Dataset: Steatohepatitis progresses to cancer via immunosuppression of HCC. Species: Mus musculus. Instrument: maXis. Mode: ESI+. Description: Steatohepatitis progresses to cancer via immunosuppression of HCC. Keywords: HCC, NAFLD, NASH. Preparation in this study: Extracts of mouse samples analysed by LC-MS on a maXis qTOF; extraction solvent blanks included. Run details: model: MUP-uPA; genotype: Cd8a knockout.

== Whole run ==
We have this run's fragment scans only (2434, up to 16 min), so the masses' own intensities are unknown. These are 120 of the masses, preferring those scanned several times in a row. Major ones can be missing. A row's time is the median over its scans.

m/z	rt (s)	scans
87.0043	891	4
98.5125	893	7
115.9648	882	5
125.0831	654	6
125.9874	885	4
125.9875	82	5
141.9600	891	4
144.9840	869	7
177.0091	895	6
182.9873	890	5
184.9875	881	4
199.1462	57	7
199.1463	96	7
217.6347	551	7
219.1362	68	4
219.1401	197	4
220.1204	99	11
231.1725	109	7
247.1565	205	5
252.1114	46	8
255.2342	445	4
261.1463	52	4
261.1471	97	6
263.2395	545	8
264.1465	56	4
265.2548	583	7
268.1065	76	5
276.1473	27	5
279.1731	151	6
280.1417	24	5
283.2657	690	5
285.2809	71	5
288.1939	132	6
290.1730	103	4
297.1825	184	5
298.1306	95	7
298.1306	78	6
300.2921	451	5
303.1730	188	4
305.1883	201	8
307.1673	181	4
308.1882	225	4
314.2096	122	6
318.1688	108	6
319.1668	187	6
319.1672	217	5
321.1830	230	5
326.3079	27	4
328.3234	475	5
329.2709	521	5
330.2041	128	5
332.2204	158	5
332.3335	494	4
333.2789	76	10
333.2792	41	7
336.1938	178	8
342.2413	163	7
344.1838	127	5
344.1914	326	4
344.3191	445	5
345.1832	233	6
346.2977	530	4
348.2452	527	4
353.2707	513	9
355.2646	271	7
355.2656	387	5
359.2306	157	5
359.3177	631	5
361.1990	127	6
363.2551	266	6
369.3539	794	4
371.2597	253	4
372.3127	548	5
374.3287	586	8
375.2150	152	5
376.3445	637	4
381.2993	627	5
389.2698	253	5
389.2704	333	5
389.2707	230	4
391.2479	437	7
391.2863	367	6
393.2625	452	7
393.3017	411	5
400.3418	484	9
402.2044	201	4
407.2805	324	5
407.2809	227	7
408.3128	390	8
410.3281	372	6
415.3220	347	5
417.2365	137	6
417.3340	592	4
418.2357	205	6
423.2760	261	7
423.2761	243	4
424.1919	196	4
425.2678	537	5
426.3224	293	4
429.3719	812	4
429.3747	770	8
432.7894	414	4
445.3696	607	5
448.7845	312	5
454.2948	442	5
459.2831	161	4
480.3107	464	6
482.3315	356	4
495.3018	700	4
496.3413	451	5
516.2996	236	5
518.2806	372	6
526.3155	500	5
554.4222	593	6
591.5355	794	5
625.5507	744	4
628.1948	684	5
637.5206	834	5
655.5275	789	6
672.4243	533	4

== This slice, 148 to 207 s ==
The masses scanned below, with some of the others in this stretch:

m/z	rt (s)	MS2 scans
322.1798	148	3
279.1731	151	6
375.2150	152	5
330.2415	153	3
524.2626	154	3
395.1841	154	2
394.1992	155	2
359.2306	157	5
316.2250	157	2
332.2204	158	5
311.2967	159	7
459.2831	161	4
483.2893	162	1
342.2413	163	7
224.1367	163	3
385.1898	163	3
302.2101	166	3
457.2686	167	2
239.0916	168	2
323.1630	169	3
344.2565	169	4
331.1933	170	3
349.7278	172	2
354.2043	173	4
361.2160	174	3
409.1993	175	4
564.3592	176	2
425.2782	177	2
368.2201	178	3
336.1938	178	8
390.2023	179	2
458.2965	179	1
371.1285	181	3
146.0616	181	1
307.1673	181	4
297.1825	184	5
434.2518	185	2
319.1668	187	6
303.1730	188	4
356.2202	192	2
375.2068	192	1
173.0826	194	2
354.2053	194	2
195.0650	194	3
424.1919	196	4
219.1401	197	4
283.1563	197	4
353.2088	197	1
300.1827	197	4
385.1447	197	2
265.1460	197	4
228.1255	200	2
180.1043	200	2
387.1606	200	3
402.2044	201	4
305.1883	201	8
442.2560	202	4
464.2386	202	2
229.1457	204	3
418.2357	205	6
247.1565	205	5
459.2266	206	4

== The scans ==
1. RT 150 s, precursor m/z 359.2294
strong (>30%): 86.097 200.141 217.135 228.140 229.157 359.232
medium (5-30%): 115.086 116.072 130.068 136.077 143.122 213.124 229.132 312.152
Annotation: Likely formula C16H30N4O5 ([M+H]+, ion C16H31N4O5+). This scan alone may not settle the call. Confidence 0.90.
Peak formulas, by exact mass: 86.097 = C5H12N+; 115.086 = C5H11N2O+; 116.072 = C5H10NO2+; 130.068 = C9H8N+; 136.077 = C8H10NO+; 200.141 = C9H18N3O2+; 213.124 = C10H17N2O3+; 217.135 = C13H17N2O+; 228.140 = C15H18NO+; 229.132 = C9H17N4O3+; 229.157 = C11H21N2O3+; 359.232 = C16H31N4O5+ precursor

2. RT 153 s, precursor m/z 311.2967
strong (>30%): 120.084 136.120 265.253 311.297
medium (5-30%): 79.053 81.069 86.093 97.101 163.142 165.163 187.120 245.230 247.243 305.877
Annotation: Ion formula probably C20H39O2+. Much of the strong signal is not assigned to this ion.

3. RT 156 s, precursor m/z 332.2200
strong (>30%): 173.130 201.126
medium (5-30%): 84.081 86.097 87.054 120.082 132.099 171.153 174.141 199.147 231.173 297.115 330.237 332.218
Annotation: Ion formula probably C15H30N3O5+. Confidence 0.55.
Structure candidates for C15H29N3O5 [M+H]+, most likely first: Ser-Leu-Leu, CC(C)CC(NC(=O)C(CC(C)C)NC(=O)C(N)CO)C(=O)O (21%); Ser-Ile-Ile, CCC(C)C(NC(=O)C(NC(=O)C(N)CO)C(C)CC)C(=O)O (8%); Ser-Ile-Leu, CCC(C)C(NC(=O)C(N)CO)C(=O)NC(CC(C)C)C(=O)O (8%); Thr-Val-Leu, CC(C)CC(NC(=O)C(NC(=O)C(N)C(C)O)C(C)C)C(=O)O (7%); Ser-Leu-Ile, CCC(C)C(NC(=O)C(CC(C)C)NC(=O)C(N)CO)C(=O)O (4%); something else (52%)
Peak formulas, by exact mass: 84.081 = C5H10N+; 86.097 = C5H12N+; 87.054 = C3H7N2O+; 120.082 = C8H10N+; 173.130 = C8H17N2O2+; 199.147 = C10H19N2O2+; 201.126 = C9H17N2O3+; 231.173 = C11H23N2O3+; 332.218 = C15H30N3O5+ precursor

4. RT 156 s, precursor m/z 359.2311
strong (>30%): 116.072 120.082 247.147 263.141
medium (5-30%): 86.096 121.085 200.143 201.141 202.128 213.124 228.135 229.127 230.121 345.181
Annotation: Ion formula probably C16H31N4O5+. Confidence 0.59.
Peak formulas, by exact mass: 86.096 = C5H12N+; 116.072 = C5H10NO2+; 120.082 = C8H10N+; 201.141 = C13H17N2+; 213.124 = C10H17N2O3+; 228.135 = C10H18N3O3+; 230.121 = C14H16NO2+; 247.147 = C14H19N2O2+; 263.141 = C14H19N2O3+

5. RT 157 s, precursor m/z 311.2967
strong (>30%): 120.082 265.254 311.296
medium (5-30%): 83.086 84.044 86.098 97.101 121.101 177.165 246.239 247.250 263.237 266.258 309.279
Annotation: Losses from the precursor: C2H6O to 265.254. Low-mass fragments fit 97.101 C7H13+, 86.098 C5H12N+, 83.086 C6H11+. Often a marker: 86.098 (leucine or isoleucine immonium); isomers are possible.

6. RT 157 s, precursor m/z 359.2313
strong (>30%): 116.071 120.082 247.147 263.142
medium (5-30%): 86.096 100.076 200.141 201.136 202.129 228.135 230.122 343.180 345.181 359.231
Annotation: Ion formula probably C16H31N4O5+. Confidence 0.59.
Peak formulas, by exact mass: 86.096 = C5H12N+; 100.076 = C5H10NO+; 116.071 = C5H10NO2+; 120.082 = C8H10N+; 200.141 = C9H18N3O2+; 201.136 = C8H17N4O2+; 228.135 = C10H18N3O3+; 247.147 = C14H19N2O2+; 263.142 = C14H19N2O3+; 359.231 = C16H31N4O5+ precursor

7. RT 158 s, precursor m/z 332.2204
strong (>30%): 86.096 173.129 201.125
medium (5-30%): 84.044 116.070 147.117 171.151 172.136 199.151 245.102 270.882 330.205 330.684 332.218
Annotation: Ion formula probably C15H30N3O5+. This scan alone may not settle the call. Confidence 0.82.
Structure candidates for C15H29N3O5 [M+H]+, most likely first: Ser-Ile-Ile, CCC(C)C(NC(=O)C(NC(=O)C(N)CO)C(C)CC)C(=O)O (10%); Ser-Ile-Leu, CCC(C)C(NC(=O)C(N)CO)C(=O)NC(CC(C)C)C(=O)O (9%); Ser-Leu-Leu, CC(C)CC(NC(=O)C(CC(C)C)NC(=O)C(N)CO)C(=O)O (8%); Ser-Leu-Ile, CCC(C)C(NC(=O)C(CC(C)C)NC(=O)C(N)CO)C(=O)O (6%); Thr-Val-Leu, CC(C)CC(NC(=O)C(NC(=O)C(N)C(C)O)C(C)C)C(=O)O (4%); something else (63%)
Peak formulas, by exact mass: 84.044 = C4H6NO+; 86.096 = C5H12N+; 116.070 = C5H10NO2+; 147.117 = C11H15+; 171.151 = C9H19N2O+; 172.136 = C9H18NO2+; 173.129 = C8H17N2O2+; 201.125 = C9H17N2O3+; 332.218 = C15H30N3O5+ precursor

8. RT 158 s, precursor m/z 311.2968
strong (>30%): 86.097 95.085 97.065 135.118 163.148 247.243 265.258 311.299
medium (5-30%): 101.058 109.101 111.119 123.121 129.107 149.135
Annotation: Low-mass fragments fit 111.119 C8H15+, 86.097 C5H12N+. Often a marker: 86.097 (leucine or isoleucine immonium); isomers are possible.

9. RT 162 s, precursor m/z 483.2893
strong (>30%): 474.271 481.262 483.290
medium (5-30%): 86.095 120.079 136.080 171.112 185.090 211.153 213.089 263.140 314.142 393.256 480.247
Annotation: Low-mass fragments fit 86.095 C5H12N+. Often a marker: 86.095 (leucine or isoleucine immonium); isomers are possible.

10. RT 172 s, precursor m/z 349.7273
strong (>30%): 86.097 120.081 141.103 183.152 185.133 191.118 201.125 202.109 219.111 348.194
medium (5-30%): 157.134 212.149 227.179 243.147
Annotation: Low-mass fragments fit 86.097 C5H12N+. Often a marker: 86.097 (leucine or isoleucine immonium); isomers are possible.

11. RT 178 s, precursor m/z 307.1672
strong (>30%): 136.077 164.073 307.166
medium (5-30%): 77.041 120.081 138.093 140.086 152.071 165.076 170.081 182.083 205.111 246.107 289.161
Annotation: Ion formula C16H23N2O4+; adduct and structure open. Confidence 0.99.
Peak formulas, by exact mass: 77.041 = C6H5+; 120.081 = C8H10N+; 136.077 = C8H10NO+; 138.093 = C8H12NO+; 152.071 = C8H10NO2+; 164.073 = C9H10NO2+; 170.081 = C8H12NO3+; 182.083 = C9H12NO3+; 307.166 = C16H23N2O4+ precursor

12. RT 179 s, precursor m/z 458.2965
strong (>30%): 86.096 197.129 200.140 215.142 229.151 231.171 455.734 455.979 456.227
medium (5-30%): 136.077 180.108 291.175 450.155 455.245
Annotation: Low-mass fragments fit 86.096 C5H12N+. Often a marker: 86.096 (leucine or isoleucine immonium); isomers are possible.

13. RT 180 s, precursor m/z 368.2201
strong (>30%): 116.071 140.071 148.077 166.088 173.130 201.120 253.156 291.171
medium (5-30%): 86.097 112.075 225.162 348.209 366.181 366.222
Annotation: Likely formula C18H29N3O5 ([M+H]+, ion C18H30N3O5+). Confidence 0.91. Class: Polypeptides.
Structure candidates for C18H29N3O5 [M+H]+, most likely first: CCC(C)C(NC(=O)C1CCCN1C(C)=O)C(=O)N1CCCC1C(=O)O (in silico) (9%); CC(=O)N1CCCC1C(=O)NC(CC(C)C)C(=O)N1CCCC1C(=O)O (in silico) (5%); something else (86%)
Peak formulas, by exact mass: 86.097 = C5H12N+; 112.075 = C6H10NO+; 116.071 = C5H10NO2+; 140.071 = C7H10NO2+; 148.077 = C9H10NO+; 166.088 = C9H12NO2+; 173.130 = C8H17N2O2+; 225.162 = C12H21N2O2+; 253.156 = C13H21N2O3+; 291.171 = C16H23N2O3+

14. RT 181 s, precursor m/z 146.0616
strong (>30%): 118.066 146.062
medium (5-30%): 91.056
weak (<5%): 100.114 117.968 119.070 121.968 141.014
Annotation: Ion formula C9H8NO+; adduct and structure open. Confidence 1.00.
Peak formulas, by exact mass: 91.056 = C7H7+; 118.066 = C8H8N+; 146.062 = C9H8NO+ precursor

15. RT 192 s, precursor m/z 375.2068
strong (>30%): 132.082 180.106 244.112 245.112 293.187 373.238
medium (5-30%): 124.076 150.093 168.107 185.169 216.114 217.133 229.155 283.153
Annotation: Ion formula probably C19H27N4O4+. This scan alone may not settle the call. Confidence 0.70.
Structure candidates for C19H26N4O4 [M+H]+, most likely first: CCC(C)C(NC(=O)CNC(=O)C(N)Cc1c[nH]c2ccccc12)C(=O)O (9%); CC(C)CC(NC(=O)C(Cc1c[nH]c2ccccc12)NC(=O)CN)C(=O)O (7%); CCC(C)C(NC(=O)C(Cc1c[nH]c2ccccc12)NC(=O)CN)C(=O)O (6%); CC(C)CC(NC(=O)CNC(=O)C(N)Cc1c[nH]c2ccccc12)C(=O)O (4%); CCC(C)C(NC(=O)C(N)Cc1c[nH]c2ccccc12)C(=O)NCC(=O)O (3%); something else (71%)
Peak formulas, by exact mass: 124.076 = C7H10NO+; 132.082 = C9H10N+; 150.093 = C9H12NO+; 216.114 = C12H14N3O+; 229.155 = C11H21N2O3+; 293.187 = C16H25N2O3+

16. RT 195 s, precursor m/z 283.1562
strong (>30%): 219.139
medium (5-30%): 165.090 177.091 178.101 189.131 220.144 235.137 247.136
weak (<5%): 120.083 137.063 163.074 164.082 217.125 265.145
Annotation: Likely formula C15H22O5 ([M+H]+, ion C15H23O5+). Confidence 0.95.
Peak formulas, by exact mass: 165.090 = C10H13O2+; 177.091 = C11H13O2+; 189.131 = C13H17O+; 219.139 = C14H19O2+; 235.137 = C14H19O3+; 247.136 = C15H19O3+

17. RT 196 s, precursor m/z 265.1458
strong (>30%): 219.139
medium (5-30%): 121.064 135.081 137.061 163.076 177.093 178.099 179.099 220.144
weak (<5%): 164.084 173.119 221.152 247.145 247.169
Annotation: Appears at about the same time as scan 16, and together they fit one molecule, C15H22O5, as [M+H]+ there and [M+H-H2O]+ here. So this ion is probably C15H21O4+.
Peak formulas, by exact mass: 121.064 = C8H9O+; 135.081 = C9H11O+; 137.061 = C8H9O2+; 163.076 = C10H11O2+; 173.119 = C9H17O3+; 177.093 = C11H13O2+; 219.139 = C14H19O2+

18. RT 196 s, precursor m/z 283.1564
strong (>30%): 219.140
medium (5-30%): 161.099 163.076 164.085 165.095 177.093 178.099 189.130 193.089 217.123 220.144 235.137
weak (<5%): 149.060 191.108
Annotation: Likely formula C15H22O5 ([M+H]+, ion C15H23O5+). Confidence 0.96.
Peak formulas, by exact mass: 161.099 = C11H13O+; 163.076 = C10H11O2+; 177.093 = C11H13O2+; 189.130 = C13H17O+; 191.108 = C12H15O2+; 193.089 = C11H13O3+; 217.123 = C14H17O2+; 219.140 = C14H19O2+; 235.137 = C14H19O3+

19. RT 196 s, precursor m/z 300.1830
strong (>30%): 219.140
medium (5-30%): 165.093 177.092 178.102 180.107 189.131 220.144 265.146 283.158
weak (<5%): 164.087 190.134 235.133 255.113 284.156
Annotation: Elutes with scan 16, and together they fit one molecule, C15H22O5, as [M+H]+ there and [M+NH4]+ here. That would make the ion C15H26NO5+.
Peak formulas, by exact mass: 165.093 = C10H13O2+; 189.131 = C13H17O+; 219.140 = C14H19O2+; 235.133 = C14H19O3+; 265.146 = C15H21O4+; 283.158 = C15H23O5+

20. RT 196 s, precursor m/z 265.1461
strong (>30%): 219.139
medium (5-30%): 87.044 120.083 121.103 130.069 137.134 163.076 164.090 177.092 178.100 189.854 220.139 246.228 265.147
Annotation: Comes out with scan 16, and the two masses fit one molecule, C15H22O5, as [M+H]+ there and [M+H-H2O]+ here. The ion is then C15H21O4+.
Peak formulas, by exact mass: 87.044 = C4H7O2+; 121.103 = C9H13+; 137.134 = C10H17+; 163.076 = C10H11O2+; 177.092 = C11H13O2+; 219.139 = C14H19O2+; 265.147 = C15H21O4+ precursor

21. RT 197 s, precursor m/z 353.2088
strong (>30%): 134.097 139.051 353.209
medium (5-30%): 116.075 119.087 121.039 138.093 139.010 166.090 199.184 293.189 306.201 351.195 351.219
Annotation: Losses from the precursor: C2H4O2 to 293.189.

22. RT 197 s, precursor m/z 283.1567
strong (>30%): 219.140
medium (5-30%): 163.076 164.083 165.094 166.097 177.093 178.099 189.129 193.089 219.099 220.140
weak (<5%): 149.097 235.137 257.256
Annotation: Likely formula C15H22O5 ([M+H]+, ion C15H23O5+). Confidence 0.93.
Peak formulas, by exact mass: 149.097 = C10H13O+; 163.076 = C10H11O2+; 165.094 = C10H13O2+; 177.093 = C11H13O2+; 189.129 = C13H17O+; 193.089 = C11H13O3+; 219.140 = C14H19O2+; 235.137 = C14H19O3+

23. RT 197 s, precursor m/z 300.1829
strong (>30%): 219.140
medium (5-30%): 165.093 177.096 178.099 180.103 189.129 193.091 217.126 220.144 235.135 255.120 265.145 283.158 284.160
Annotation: Elutes with scan 16, and together they fit one molecule, C15H22O5, as [M+H]+ there and [M+NH4]+ here. The ion is then C15H26NO5+.
Peak formulas, by exact mass: 165.093 = C10H13O2+; 180.103 = C10H14NO2+; 189.129 = C13H17O+; 217.126 = C14H17O2+; 219.140 = C14H19O2+; 235.135 = C14H19O3+; 265.145 = C15H21O4+; 283.158 = C15H23O5+

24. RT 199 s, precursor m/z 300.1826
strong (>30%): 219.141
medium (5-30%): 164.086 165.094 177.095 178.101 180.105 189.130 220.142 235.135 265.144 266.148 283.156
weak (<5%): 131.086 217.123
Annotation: Elutes with scan 16, and the two masses fit one molecule, C15H22O5, as [M+H]+ there and [M+NH4]+ here. So this ion is probably C15H26NO5+.
Peak formulas, by exact mass: 131.086 = C10H11+; 165.094 = C10H13O2+; 180.105 = C10H14NO2+; 189.130 = C13H17O+; 217.123 = C14H17O2+; 219.141 = C14H19O2+; 235.135 = C14H19O3+; 265.144 = C15H21O4+; 283.156 = C15H23O5+

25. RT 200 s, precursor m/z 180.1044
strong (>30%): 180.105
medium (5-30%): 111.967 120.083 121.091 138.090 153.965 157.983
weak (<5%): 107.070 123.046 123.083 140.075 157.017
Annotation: Ion formula probably C10H14NO2+. This scan alone may not settle the call.

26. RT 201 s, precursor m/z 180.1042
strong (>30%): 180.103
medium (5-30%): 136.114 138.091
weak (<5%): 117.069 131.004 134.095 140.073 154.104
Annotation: Likely formula C10H13NO2 ([M+H]+, ion C10H14NO2+). Confidence 0.96.
Structure candidates for C10H13NO2 [M+H]+, most likely first: phenacetin, CCOc1ccc(NC(C)=O)cc1 (19%); something else (81%)
Peak formulas, by exact mass: 117.069 = C9H9+; 136.114 = C9H14N+; 138.091 = C8H12NO+; 140.073 = C7H10NO2+; 180.103 = C10H14NO2+ precursor

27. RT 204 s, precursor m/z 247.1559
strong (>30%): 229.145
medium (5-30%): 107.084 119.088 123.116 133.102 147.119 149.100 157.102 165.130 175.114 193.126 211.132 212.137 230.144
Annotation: Likely formula C12H22O5 ([M+H]+, ion C12H23O5+). Confidence 0.94.
Peak formulas, by exact mass: 107.084 = C8H11+; 133.102 = C10H13+; 147.119 = C11H15+; 157.102 = C12H13+; 165.130 = C11H17O+; 175.114 = C12H15O+; 193.126 = C12H17O2+; 211.132 = C12H19O3+; 229.145 = C12H21O4+

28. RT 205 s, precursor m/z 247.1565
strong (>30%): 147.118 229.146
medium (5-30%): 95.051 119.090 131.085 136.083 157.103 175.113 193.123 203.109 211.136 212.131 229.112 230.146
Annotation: Likely formula C12H22O5 ([M+H]+, ion C12H23O5+). Confidence 0.91.
Peak formulas, by exact mass: 95.051 = C6H7O+; 131.085 = C10H11+; 147.118 = C11H15+; 157.103 = C12H13+; 175.113 = C12H15O+; 193.123 = C12H17O2+; 211.136 = C12H19O3+; 229.146 = C12H21O4+

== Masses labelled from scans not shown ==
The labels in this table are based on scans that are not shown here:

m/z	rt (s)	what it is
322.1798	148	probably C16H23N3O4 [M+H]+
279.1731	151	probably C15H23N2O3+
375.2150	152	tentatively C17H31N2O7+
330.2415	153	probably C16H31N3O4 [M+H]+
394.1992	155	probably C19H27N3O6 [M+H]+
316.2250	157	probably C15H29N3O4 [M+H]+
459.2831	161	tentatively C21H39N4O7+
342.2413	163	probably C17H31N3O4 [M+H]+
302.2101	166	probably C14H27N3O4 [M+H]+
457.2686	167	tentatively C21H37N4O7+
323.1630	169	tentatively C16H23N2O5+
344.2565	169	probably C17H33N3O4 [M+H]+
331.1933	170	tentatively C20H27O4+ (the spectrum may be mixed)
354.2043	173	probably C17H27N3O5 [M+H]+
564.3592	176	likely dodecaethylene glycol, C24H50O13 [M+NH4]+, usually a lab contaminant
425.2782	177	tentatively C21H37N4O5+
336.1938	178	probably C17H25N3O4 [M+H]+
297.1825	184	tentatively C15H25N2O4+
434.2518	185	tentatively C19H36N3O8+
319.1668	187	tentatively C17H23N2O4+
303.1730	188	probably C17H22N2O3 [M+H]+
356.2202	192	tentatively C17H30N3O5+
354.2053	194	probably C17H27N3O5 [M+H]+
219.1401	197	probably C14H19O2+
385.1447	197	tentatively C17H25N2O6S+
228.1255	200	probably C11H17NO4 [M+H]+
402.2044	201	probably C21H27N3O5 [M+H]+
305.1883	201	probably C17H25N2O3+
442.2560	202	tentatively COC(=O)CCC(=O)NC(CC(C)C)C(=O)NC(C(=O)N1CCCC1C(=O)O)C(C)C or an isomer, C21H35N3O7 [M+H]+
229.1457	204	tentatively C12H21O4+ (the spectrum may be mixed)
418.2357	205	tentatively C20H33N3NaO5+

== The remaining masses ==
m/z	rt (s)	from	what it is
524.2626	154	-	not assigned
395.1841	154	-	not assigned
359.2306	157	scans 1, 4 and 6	probably C16H30N4O5 [M+H]+
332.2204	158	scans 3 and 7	tentatively C15H30N3O5+
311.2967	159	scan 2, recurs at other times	tentatively C20H39O2+ (the spectrum may be mixed) (perhaps background, or a peak's tail)
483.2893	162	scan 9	not assigned
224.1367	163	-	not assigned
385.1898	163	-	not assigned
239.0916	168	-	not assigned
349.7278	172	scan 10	not assigned
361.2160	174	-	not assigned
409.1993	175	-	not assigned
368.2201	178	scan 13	probably C18H29N3O5 [M+H]+
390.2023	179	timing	probably [M+Na]+ of the molecule that gives 368.2201 (C18H29N3O5)
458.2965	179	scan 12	not assigned
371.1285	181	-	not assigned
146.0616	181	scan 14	C9H8NO+
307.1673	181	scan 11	C16H23N2O4+
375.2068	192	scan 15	tentatively C19H27N4O4+
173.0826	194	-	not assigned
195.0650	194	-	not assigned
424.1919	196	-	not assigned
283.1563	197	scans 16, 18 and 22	probably C15H22O5 [M+H]+
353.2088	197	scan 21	not assigned
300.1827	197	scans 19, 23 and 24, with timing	probably [M+NH4]+ of the molecule that gives 283.1563 (C15H22O5)
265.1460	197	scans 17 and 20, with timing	probably [M+H-H2O]+ of the molecule that gives 283.1563 (C15H22O5)
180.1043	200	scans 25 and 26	probably C10H13NO2 [M+H]+
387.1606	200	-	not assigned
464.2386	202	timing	probably [M+Na]+ of the molecule that gives 442.2560 (C21H35N3O7)
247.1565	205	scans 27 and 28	probably C12H22O5 [M+H]+
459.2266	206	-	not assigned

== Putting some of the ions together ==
- At 178 s, 2 masses probably come from one molecule, C18H29N3O5: 368.2201 [M+H]+ and 390.2023 [M+Na]+.
- At 197 s, 3 masses probably come from one molecule, C15H22O5: 283.1563 [M+H]+, 300.1827 [M+NH4]+ and 265.1460 [M+H-H2O]+.
- At 202 s, 2 masses probably come from one molecule, tentatively COC(=O)CCC(=O)NC(CC(C)C)C(=O)NC(C(=O)N1CCCC1C(=O)O)C(C)C or an isomer (C21H35N3O7): 442.2560 [M+H]+ and 464.2386 [M+Na]+.